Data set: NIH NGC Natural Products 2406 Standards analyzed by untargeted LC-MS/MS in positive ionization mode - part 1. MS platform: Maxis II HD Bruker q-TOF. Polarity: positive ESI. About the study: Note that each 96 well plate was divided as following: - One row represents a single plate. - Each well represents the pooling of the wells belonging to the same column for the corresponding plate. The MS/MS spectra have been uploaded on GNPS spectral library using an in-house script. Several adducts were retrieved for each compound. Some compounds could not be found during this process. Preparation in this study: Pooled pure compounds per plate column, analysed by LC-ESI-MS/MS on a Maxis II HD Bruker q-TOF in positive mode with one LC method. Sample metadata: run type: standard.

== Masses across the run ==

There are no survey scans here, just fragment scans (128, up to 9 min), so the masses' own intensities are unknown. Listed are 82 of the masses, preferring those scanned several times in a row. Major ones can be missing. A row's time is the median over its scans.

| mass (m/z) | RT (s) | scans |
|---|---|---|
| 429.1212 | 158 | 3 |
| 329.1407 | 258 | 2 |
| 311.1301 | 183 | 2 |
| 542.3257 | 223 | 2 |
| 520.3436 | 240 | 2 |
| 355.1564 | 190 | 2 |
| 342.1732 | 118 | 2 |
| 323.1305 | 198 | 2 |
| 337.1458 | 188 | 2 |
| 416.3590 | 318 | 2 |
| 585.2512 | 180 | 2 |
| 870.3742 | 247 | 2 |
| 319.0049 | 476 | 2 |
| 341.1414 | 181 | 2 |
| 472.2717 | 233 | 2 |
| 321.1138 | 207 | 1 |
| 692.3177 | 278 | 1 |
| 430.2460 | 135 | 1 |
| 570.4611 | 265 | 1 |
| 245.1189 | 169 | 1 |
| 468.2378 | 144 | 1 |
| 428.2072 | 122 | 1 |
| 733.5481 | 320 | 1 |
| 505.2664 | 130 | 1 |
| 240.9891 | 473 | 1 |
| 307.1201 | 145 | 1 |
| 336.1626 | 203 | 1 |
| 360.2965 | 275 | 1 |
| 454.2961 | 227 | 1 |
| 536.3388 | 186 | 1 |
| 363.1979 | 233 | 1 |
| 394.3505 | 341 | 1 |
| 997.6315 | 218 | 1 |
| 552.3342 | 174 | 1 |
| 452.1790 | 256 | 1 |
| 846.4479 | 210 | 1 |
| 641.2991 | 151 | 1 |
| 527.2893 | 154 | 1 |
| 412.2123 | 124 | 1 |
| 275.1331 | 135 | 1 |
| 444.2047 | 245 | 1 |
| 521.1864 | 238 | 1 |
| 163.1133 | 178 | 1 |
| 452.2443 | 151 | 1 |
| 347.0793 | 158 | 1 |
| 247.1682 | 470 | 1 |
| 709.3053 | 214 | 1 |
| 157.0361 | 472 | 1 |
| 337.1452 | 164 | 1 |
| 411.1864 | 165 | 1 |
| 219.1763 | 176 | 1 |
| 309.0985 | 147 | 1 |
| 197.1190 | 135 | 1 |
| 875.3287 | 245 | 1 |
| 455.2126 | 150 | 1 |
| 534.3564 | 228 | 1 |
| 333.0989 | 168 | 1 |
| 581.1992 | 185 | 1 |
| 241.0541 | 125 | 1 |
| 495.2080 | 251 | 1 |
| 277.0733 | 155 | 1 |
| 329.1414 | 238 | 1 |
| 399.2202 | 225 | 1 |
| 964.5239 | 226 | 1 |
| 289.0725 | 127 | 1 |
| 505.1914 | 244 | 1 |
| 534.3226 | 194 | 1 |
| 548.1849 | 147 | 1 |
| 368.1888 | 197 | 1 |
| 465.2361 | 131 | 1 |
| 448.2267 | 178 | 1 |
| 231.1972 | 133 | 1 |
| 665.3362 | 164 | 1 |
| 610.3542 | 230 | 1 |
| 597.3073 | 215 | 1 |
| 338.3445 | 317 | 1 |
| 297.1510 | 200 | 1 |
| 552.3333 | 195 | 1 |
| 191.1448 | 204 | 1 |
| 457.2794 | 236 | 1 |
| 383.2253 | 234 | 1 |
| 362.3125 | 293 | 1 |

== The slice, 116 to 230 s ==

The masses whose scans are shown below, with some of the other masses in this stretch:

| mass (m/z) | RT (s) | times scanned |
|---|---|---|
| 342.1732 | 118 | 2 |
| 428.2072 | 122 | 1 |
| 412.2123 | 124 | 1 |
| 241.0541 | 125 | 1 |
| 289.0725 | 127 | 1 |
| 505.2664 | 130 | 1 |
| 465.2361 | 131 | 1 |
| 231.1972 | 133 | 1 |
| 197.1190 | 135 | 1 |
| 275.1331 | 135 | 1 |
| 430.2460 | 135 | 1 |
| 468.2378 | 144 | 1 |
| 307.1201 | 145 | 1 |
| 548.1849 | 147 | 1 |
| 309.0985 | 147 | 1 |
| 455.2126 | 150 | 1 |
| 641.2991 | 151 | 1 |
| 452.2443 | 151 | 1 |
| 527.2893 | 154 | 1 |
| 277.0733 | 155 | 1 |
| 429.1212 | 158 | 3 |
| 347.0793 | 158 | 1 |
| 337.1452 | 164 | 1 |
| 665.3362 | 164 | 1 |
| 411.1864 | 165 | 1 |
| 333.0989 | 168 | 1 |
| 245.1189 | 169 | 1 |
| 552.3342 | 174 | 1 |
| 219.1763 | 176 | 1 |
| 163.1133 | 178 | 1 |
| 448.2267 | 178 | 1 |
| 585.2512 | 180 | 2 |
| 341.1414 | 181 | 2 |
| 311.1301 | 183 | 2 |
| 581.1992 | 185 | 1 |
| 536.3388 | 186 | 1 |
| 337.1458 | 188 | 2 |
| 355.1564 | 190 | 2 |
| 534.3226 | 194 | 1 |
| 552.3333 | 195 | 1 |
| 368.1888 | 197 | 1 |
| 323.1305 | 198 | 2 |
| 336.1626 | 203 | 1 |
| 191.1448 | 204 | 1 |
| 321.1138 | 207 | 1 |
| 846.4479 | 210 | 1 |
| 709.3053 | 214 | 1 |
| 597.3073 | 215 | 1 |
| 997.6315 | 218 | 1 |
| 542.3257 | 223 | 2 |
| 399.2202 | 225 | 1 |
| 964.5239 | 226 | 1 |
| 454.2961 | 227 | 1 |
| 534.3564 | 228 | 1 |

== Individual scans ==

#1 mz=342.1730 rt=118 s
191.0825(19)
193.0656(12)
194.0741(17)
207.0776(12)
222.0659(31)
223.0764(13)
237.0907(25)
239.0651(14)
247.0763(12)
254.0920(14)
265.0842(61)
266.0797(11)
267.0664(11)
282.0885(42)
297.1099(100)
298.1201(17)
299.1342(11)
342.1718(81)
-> Tentatively COc1cc2c3c(c1O)-c1c(ccc(O)c1OC)CC3[N+](C)(C)CC2 or a related isomer (C20H24NO4, [M]+). Confidence 0.52.
Peak assignments: 342.1718 = precursor | 297.1099 = C18H17O4+ (C2H7N lost) | 265.0842 = C17H13O3+ | 247.0763 = C17H11O2+ | 237.0907 = C16H13O2+ | 223.0764 = C15H11O2+ | 193.0656 = C14H9O+

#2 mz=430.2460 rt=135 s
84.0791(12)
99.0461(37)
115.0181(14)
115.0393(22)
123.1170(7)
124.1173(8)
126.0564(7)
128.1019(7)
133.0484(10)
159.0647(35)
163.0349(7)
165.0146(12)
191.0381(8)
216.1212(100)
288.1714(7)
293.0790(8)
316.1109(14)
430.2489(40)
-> Likely COC(=O)CCC(=O)OCCN1C(C)(C)CC(OC(=O)CCC(=O)OC)CC1(C)C (C21H35NO8, [M+H]+). A better scan would help confirm this. Confidence 0.72.
Candidates for C21H35NO8 [M+H]+, with the chance of each: COC(=O)CCC(=O)OCCN1C(C)(C)CC(OC(=O)CCC(=O)OC)CC1(C)C (0.72) | none of these (0.28)
Peak assignments: 216.1212 = C10H18NO4+ | 159.0647 = C7H11O4+ from *CCOC(=O)CCC(=O)OC | 133.0484 = C5H9O4+ from *OC(=O)CCC(=O)OC | 126.0564 = C6H8NO2+ | 123.1170 = C9H15+ | 115.0393 = C5H7O3+ from *C(=O)CCC(=O)OC | 84.0791 = C5H10N+ tetrahydropyridinium (piperidine type)

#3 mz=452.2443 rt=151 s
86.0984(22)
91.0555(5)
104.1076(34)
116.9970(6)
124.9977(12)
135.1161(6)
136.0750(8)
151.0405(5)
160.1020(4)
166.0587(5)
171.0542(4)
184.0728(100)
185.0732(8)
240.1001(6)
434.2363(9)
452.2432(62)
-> A weak lead: LPC 12:2;O, C20H38NO8P, [M+H]+. Confidence 0.75.
Peak assignments: 452.2432 = precursor | 184.0728 = C5H15NO4P+ | 151.0405 = C8H7O3+ | 136.0750 = C8H10NO+ | 135.1161 = C10H15+ | 104.1076 = C5H14NO+ | 91.0555 = C7H7+

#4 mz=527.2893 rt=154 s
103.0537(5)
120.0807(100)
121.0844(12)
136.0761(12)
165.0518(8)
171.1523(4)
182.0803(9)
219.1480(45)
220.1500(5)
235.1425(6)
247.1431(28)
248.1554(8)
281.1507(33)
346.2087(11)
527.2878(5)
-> Tentatively Bilaid B, CC(C)C(NC(=O)C(N)Cc1ccccc1)C(=O)NC(C(=O)NC(Cc1ccc(O)cc1)C(=O)O)C(C)C or a related isomer (C28H38N4O6, [M+H]+). Confidence 0.60.
Peak assignments: 527.2878 = precursor | 219.1480 = C13H19N2O+ | 182.0803 = C9H12NO3+ | 165.0518 = C4H9N2O5+ | 136.0761 = C8H10NO+ | 120.0807 = C8H10N+ | 103.0537 = C8H7+

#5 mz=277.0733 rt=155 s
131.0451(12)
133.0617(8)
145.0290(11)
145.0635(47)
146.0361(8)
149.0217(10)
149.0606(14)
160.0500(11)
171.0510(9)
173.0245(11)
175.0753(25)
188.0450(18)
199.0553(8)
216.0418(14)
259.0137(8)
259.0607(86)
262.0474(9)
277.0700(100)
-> Best ion formula, uncertain: C14H13O6+. Confidence 0.80.
Candidates for C14H12O6 [M+H]+, with the chance of each: 2,6-dimethoxynaphthalene-1,5-dicarboxylic acid, COc1ccc2c(C(=O)O)c(OC)ccc2c1C(=O)O (0.08) | COc1cc2cc(C(=O)O)cc(O)c2c(C=O)c1OC (0.03) | none of these (0.89)
Peak assignments: 277.0700 = precursor | 259.0607 = C14H11O5+ (H2O lost) | 175.0753 = C11H11O2+ | 149.0606 = C9H9O2+ | 149.0217 = C8H5O3+ | 145.0635 = C10H9O+ | 145.0290 = C9H5O2+

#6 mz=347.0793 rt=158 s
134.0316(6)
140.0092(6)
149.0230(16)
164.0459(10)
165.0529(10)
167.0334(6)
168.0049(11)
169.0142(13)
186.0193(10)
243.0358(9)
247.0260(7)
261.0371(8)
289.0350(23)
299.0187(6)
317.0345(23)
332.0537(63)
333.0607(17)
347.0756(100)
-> Likely formula C17H14O8 ([M+H]+, ion C17H15O8+). Confidence 0.80.
Candidates for C17H14O8 [M+H]+, with the chance of each: COc1c(O)cc(-c2cc(=O)c3c(O)c(OC)c(O)cc3o2)cc1O (0.23) | 5,7,3',4'-Tetrahydroxy-6,5'-dimethoxyflavone, COc1cc(-c2cc(=O)c3c(O)c(OC)c(O)cc3o2)cc(O)c1O (0.04) | none of these (0.73)
Peak assignments: 347.0756 = precursor | 333.0607 = C16H13O8+ (CH2 lost) | 289.0350 = C14H9O7+ (C3H6O lost) | 261.0371 = C13H9O6+ (C4H6O2 lost) | 247.0260 = C12H7O6+ | 169.0142 = C7H5O5+ | 167.0334 = C8H7O4+ | 165.0529 = C9H9O3+ | 149.0230 = C8H5O3+

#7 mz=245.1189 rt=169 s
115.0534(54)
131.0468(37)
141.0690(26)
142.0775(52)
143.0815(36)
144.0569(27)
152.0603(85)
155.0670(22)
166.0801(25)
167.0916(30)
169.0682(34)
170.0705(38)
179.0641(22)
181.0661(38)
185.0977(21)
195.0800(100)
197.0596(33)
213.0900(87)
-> [M+H]+ of C15H16O3; best candidate, uncertain: methyl (E)-3-(2,2-dimethylchromen-6-yl)prop-2-enoate, COC(=O)C=Cc1ccc2c(c1)C=CC(C)(C)O2. Confidence 0.67.
Candidates for C15H16O3 [M+H]+, with the chance of each: methyl (E)-3-(2,2-dimethylchromen-6-yl)prop-2-enoate, COC(=O)C=Cc1ccc2c(c1)C=CC(C)(C)O2 (0.67) | C=C(C)C1Cc2cc(C=CC(=O)OC)ccc2O1 (0.04) | none of these (0.29)
Peak assignments: 213.0900 = C14H13O2+ (CH4O lost) | 197.0596 = C13H9O2+ | 195.0800 = C14H11O+ | 185.0977 = C13H13O+ (C2H4O2 lost) | 181.0661 = C13H9O+ | 141.0690 = C11H9+ | 115.0534 = C9H7+

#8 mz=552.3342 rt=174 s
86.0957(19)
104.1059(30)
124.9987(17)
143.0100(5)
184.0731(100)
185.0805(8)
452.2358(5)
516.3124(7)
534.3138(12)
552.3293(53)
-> A weak lead: LPC 18:2;O2, C26H50NO9P, [M+H]+. Confidence 0.86.
Peak assignments: 552.3293 = precursor | 534.3138 = C26H49NO8P+ (H2O lost) | 516.3124 = C26H47NO7P+ (2 H2O lost) | 452.2358 = C20H39NO8P+ | 185.0805 = C9H13O4+ | 184.0731 = C5H15NO4P+ | 143.0100 = C2H8O5P+ | 124.9987 = C2H6O4P+ | 104.1059 = C5H14NO+ | 86.0957 = C5H12N+

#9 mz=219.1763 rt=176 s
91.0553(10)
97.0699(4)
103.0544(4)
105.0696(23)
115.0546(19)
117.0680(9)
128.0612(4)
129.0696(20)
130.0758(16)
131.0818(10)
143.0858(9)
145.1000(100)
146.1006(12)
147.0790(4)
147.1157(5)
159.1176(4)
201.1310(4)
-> Best ion formula, uncertain: C15H23O+. Confidence 0.81.
Peak assignments: 159.1176 = C12H15+ (C3H8O lost) | 147.1157 = C11H15+ (C4H8O lost) | 147.0790 = C10H11O+ (C5H12 lost) | 145.1000 = C11H13+ (C4H10O lost) | 117.0680 = C9H9+ | 115.0546 = C9H7+ | 105.0696 = C8H9+ | 103.0544 = C8H7+ | 91.0553 = C7H7+

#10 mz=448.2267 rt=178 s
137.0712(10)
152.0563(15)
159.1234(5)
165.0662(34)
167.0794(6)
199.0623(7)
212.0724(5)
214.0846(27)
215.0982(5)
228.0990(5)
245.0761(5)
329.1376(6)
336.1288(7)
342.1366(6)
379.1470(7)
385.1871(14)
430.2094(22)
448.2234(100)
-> Likely formula C26H29N3O4 ([M+H]+, ion C26H30N3O4+). Confidence 0.91.
Peak assignments: 448.2234 = precursor | 430.2094 = C26H28N3O3+ (H2O lost) | 385.1871 = C25H25N2O2+ (CH5NO2 lost) | 228.0990 = C9H14N3O4+ | 212.0724 = C13H10NO2+ | 165.0662 = C8H9N2O2+ | 137.0712 = C7H9N2O+

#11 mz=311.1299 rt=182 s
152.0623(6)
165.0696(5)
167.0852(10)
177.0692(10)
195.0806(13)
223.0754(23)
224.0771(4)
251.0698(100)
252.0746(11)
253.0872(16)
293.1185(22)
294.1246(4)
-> Likely formula C19H18O4 ([M+H]+, ion C19H19O4+). Confidence 0.95.
Peak assignments: 293.1185 = C19H17O3+ (H2O lost) | 253.0872 = C16H13O3+ (C3H6O lost) | 251.0698 = C16H11O3+ (C3H8O lost) | 223.0754 = C15H11O2+ (C4H8O2 lost) | 195.0806 = C14H11O+ | 177.0692 = C14H9+ | 167.0852 = C13H11+ | 165.0696 = C13H9+

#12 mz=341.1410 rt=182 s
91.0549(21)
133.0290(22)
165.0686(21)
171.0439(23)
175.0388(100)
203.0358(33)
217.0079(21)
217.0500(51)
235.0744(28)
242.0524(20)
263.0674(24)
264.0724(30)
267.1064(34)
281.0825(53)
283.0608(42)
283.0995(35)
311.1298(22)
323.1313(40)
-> Best ion formula, uncertain: C20H21O5+. A better scan would help confirm this. Confidence 0.70.
Candidates for C20H20O5 [M+H]+, with the chance of each: CC(C)=CCc1c(O)ccc(C=CC(=O)c2ccc(O)cc2O)c1O (0.06) | CC(C)=CCc1cc(C=CC(=O)c2ccc(O)cc2O)cc(O)c1O (0.04) | CC(C)=CCc1c(C=CC(=O)c2ccc(O)cc2O)ccc(O)c1O (0.04) | none of these (0.86)
Peak assignments: 323.1313 = C20H19O4+ (H2O lost) | 311.1298 = C19H19O4+ (CH2O lost) | 283.0995 = C17H15O4+ (C3H6O lost) | 283.0608 = C16H11O5+ (C4H10 lost) | 281.0825 = C17H13O4+ (C3H8O lost) | 263.0674 = C17H11O3+ | 235.0744 = C16H11O2+ | 217.0500 = C12H9O4+ | 203.0358 = C11H7O4+ | 175.0388 = C10H7O3+ | 171.0439 = C11H7O2+ | 165.0686 = C13H9+ | 133.0290 = C8H5O2+ | 91.0549 = C7H7+

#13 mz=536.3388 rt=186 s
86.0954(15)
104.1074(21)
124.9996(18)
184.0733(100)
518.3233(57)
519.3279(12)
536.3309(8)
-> Likely formula C26H50NO8P ([M+H]+, ion C26H51NO8P+). Confidence 0.81.
Peak assignments: 536.3309 = precursor | 518.3233 = C26H49NO7P+ (H2O lost) | 184.0733 = C5H15NO4P+ | 124.9996 = C2H6O4P+ | 104.1074 = C5H14NO+ | 86.0954 = C5H12N+

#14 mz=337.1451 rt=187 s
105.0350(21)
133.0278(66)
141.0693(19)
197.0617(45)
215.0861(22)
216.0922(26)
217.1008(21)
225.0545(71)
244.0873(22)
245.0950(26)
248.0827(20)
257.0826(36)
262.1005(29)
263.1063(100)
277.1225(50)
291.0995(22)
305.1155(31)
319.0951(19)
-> Best ion formula, uncertain: C21H21O4+. A better scan would help confirm this. Confidence 0.68.
Peak assignments: 305.1155 = C20H17O3+ (CH4O lost) | 291.0995 = C19H15O3+ (C2H6O lost) | 277.1225 = C19H17O2+ (C2H4O2 lost) | 263.1063 = C18H15O2+ (C3H6O2 lost) | 257.0826 = C15H13O4+ (C6H8 lost) | 245.0950 = C18H13O+ (C3H8O3 lost) | 225.0545 = C14H9O3+ | 217.1008 = C17H13+ | 215.0861 = C17H11+ | 197.0617 = C13H9O2+ | 141.0693 = C11H9+ | 133.0278 = C8H5O2+ | 105.0350 = C7H5O+

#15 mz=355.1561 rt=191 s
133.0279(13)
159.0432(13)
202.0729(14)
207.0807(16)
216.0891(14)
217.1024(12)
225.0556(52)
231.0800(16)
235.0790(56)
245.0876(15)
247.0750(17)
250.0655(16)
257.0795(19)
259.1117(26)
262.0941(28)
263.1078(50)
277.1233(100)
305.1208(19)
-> Best ion formula, uncertain: C21H23O5+. A better scan would help confirm this. Confidence 0.65.
Peak assignments: 305.1208 = C20H17O3+ | 277.1233 = C19H17O2+ (C2H6O3 lost) | 263.1078 = C18H15O2+ (C3H8O3 lost) | 259.1117 = C19H15O+ | 257.0795 = C15H13O4+ (C6H10O lost) | 225.0556 = C14H9O3+ | 217.1024 = C17H13+ | 207.0807 = C15H11O+ | 159.0432 = C10H7O2+ | 133.0279 = C8H5O2+

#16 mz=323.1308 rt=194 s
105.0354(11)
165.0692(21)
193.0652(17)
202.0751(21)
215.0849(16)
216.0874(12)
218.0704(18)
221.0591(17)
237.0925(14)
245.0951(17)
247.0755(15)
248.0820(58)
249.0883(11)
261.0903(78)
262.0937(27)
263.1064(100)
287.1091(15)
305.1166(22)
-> Best ion formula, uncertain: C20H19O4+. Confidence 0.62.
Peak assignments: 305.1166 = C20H17O3+ (H2O lost) | 287.1091 = C20H15O2+ (2 H2O lost) | 263.1064 = C18H15O2+ (C2H4O2 lost) | 261.0903 = C18H13O2+ (C2H6O2 lost) | 247.0755 = C17H11O2+ (C3H8O2 lost) | 245.0951 = C18H13O+ (C2H6O3 lost) | 237.0925 = C16H13O2+ (C4H6O2 lost) | 221.0591 = C15H9O2+ | 215.0849 = C17H11+ | 193.0652 = C14H9O+ | 165.0692 = C13H9+ | 105.0354 = C7H5O+

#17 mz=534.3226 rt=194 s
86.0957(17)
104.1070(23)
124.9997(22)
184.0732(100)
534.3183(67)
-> Probably PC 18:2, C26H48NO8P, as [M+H]+. Confidence 0.87.
Peak assignments: 534.3183 = precursor | 184.0732 = C5H15NO4P+ | 124.9997 = C2H6O4P+ | 104.1070 = C5H14NO+ | 86.0957 = C5H12N+

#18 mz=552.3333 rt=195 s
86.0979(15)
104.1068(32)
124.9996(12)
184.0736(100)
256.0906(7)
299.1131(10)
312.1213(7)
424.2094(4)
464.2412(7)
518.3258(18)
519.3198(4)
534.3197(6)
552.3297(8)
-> A weak lead: LPC 18:2;O2, C26H50NO9P, [M+H]+. Confidence 0.86.
Peak assignments: 552.3297 = precursor | 534.3197 = C26H49NO8P+ (H2O lost) | 464.2412 = C21H39NO8P+ (C5H12O lost) | 424.2094 = C18H35NO8P+ | 312.1213 = C11H23NO7P+ | 124.9996 = C2H6O4P+ | 104.1068 = C5H14NO+ | 86.0979 = C5H12N+

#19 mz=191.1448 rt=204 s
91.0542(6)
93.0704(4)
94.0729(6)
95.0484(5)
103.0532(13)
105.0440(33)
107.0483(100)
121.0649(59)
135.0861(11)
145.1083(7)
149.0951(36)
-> Composition C13H19O+; not identified further. Confidence 1.00.
Peak assignments: 149.0951 = C10H13O+ (C3H6 lost) | 121.0649 = C8H9O+ (C5H10 lost) | 107.0483 = C7H7O+ (C6H12 lost) | 103.0532 = C8H7+ (C5H12O lost) | 95.0484 = C6H7O+ (C7H12 lost) | 93.0704 = C7H9+ (C6H10O lost) | 91.0542 = C7H7+

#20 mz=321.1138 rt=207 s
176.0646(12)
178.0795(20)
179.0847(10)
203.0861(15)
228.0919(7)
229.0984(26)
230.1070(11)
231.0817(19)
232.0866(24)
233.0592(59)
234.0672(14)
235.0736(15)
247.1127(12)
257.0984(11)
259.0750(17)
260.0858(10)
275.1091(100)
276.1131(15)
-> Best ion formula, uncertain: C20H17O4+. Confidence 0.52.
Peak assignments: 275.1091 = C19H15O2+ (CH2O2 lost) | 259.0750 = C18H11O2+ (C2H6O2 lost) | 257.0984 = C19H13O+ (CH2O2 + H2O lost) | 247.1127 = C18H15O+ (C2H2O3 lost) | 235.0736 = C16H11O2+ (C4H6O2 lost) | 233.0592 = C16H9O2+ (C4H8O2 lost) | 231.0817 = C17H11O+ (C3H6O3 lost) | 203.0861 = C16H11+ | 179.0847 = C14H11+

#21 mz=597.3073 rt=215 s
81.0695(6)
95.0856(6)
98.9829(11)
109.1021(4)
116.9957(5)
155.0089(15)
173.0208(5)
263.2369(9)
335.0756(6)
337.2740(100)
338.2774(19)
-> A weak lead: LPI 18:2, C27H49O12P, [M+H]+. Confidence 0.66.
Peak assignments: 337.2740 = C21H37O3+ | 335.0756 = C9H20O11P+ | 263.2369 = C18H31O+ | 173.0208 = C3H10O6P+ | 155.0089 = C3H8O5P+ | 109.1021 = C8H13+ | 98.9829 = H4O4P+ | 95.0856 = C7H11+ | 81.0695 = C6H9+

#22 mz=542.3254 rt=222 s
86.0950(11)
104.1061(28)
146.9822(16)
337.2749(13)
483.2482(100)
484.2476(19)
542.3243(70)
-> Likely formula C26H50NO7P ([M+Na]+, ion C26H50NNaO7P+). Confidence 0.97.
Peak assignments: 542.3243 = precursor | 484.2476 = C22H40NNaO7P+ (C4H10 lost) | 483.2482 = C23H41NaO7P+ (C3H9N lost) | 146.9822 = C2H5NaO4P+ | 104.1061 = C5H14NO+ | 86.0950 = C5H12N+

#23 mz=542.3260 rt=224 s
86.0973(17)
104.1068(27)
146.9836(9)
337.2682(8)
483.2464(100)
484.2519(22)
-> Likely formula C26H50NO7P ([M+Na]+, ion C26H50NNaO7P+). Confidence 0.96.
Peak assignments: 483.2464 = C23H41NaO7P+ (C3H9N lost) | 104.1068 = C5H14NO+ | 86.0973 = C5H12N+

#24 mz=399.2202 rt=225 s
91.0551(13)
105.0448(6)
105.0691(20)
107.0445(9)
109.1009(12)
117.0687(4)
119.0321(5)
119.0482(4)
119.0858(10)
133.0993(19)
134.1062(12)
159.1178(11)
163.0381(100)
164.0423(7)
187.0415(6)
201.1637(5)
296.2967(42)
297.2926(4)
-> Likely formula C24H30O5 ([M+H]+, ion C24H31O5+). Confidence 0.80.
Peak assignments: 201.1637 = C15H21+ | 163.0381 = C9H7O3+ | 159.1178 = C12H15+ | 133.0993 = C10H13+ | 119.0858 = C9H11+ | 119.0482 = C8H7O+ | 119.0321 = C4H7O4+ | 117.0687 = C9H9+ | 109.1009 = C8H13+ | 105.0691 = C8H9+ | 91.0551 = C7H7+

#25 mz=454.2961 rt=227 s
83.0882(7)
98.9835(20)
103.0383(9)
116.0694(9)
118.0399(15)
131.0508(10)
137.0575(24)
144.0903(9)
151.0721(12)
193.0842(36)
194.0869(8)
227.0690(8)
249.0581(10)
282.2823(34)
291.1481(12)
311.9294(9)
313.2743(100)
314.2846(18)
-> A weak lead: LPE 16:0, C21H44NO7P, [M+H]+. Confidence 0.56.
Peak assignments: 313.2743 = C19H37O3+ | 282.2823 = C18H36NO+ | 193.0842 = C11H13O3+ | 131.0508 = C9H7O+ | 116.0694 = C5H10NO2+ | 103.0383 = C4H7O3+ | 98.9835 = H4O4P+

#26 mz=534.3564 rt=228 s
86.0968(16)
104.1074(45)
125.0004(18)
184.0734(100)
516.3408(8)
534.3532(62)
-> Likely formula C27H52NO7P ([M+H]+, ion C27H53NO7P+). Confidence 0.96. Class: Glycerophospholipids.
Peak assignments: 534.3532 = precursor | 516.3408 = C27H51NO6P+ (H2O lost) | 184.0734 = C5H15NO4P+ | 125.0004 = C2H6O4P+ | 104.1074 = C5H14NO+ | 86.0968 = C5H12N+

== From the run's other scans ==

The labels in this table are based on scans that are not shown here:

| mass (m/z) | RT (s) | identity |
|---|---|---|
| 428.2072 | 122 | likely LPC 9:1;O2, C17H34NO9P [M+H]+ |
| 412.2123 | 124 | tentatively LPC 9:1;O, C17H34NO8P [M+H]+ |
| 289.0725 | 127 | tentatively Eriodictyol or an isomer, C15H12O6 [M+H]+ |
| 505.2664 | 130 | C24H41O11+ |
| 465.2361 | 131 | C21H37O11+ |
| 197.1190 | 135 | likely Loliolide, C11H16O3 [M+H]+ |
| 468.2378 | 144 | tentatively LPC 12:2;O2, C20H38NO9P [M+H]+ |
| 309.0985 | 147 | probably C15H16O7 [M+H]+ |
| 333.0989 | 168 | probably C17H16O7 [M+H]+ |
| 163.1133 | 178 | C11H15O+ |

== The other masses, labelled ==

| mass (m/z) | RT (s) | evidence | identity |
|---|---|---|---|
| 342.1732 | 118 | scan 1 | tentatively COc1cc2c3c(c1O)-c1c(ccc(O)c1OC)CC3[N+](C)(C)CC2 or an isomer, C20H24NO4 [M]+ |
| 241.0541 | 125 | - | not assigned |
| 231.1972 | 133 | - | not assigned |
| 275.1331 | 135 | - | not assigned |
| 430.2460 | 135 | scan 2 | likely COC(=O)CCC(=O)OCCN1C(C)(C)CC(OC(=O)CCC(=O)OC)CC1(C)C, C21H35NO8 [M+H]+, usually a lab contaminant |
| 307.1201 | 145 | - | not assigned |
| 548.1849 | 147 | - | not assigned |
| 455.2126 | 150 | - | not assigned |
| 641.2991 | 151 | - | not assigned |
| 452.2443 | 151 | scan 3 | tentatively LPC 12:2;O, C20H38NO8P [M+H]+ |
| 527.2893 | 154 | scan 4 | tentatively Bilaid B or an isomer, C28H38N4O6 [M+H]+ |
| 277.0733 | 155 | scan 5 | tentatively C14H13O6+ |
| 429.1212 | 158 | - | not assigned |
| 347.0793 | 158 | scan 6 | probably C17H14O8 [M+H]+ |
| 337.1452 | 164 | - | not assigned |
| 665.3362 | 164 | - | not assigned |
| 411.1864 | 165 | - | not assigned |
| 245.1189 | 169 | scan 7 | tentatively methyl (E)-3-(2,2-dimethylchromen-6-yl)prop-2-enoate, C15H16O3 [M+H]+ |
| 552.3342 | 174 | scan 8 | tentatively LPC 18:2;O2, C26H50NO9P [M+H]+ |
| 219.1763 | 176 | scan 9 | tentatively C15H23O+ |
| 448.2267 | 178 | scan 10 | probably C26H29N3O4 [M+H]+ |
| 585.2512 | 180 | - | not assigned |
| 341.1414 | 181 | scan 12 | tentatively C20H21O5+ |
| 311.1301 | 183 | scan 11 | probably C19H18O4 [M+H]+ |
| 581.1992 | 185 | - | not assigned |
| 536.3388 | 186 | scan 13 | probably C26H50NO8P [M+H]+ |
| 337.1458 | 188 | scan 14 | tentatively C21H21O4+ |
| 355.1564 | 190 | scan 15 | tentatively C21H23O5+ |
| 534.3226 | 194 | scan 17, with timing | likely PC 18:2, C26H48NO8P [M+H]+, though it may just be [M+H-H2O]+ of the molecule that gives 552.3333 (tentatively LPC 18:2;O2) |
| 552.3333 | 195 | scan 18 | tentatively LPC 18:2;O2, C26H50NO9P [M+H]+ |
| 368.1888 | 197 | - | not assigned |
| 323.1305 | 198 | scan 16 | tentatively C20H19O4+ |
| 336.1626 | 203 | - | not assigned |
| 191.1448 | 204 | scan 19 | C13H19O+ |
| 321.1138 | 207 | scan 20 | tentatively C20H17O4+ |
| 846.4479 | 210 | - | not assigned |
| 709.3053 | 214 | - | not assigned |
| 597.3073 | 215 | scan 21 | tentatively LPI 18:2, C27H49O12P [M+H]+ |
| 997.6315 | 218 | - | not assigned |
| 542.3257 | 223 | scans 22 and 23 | probably C26H50NO7P [M+Na]+ |
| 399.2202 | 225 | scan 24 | probably C24H30O5 [M+H]+ |
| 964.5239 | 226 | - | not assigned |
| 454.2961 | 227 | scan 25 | tentatively LPE 16:0, C21H44NO7P [M+H]+ |
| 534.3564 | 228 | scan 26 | probably C27H52NO7P [M+H]+ |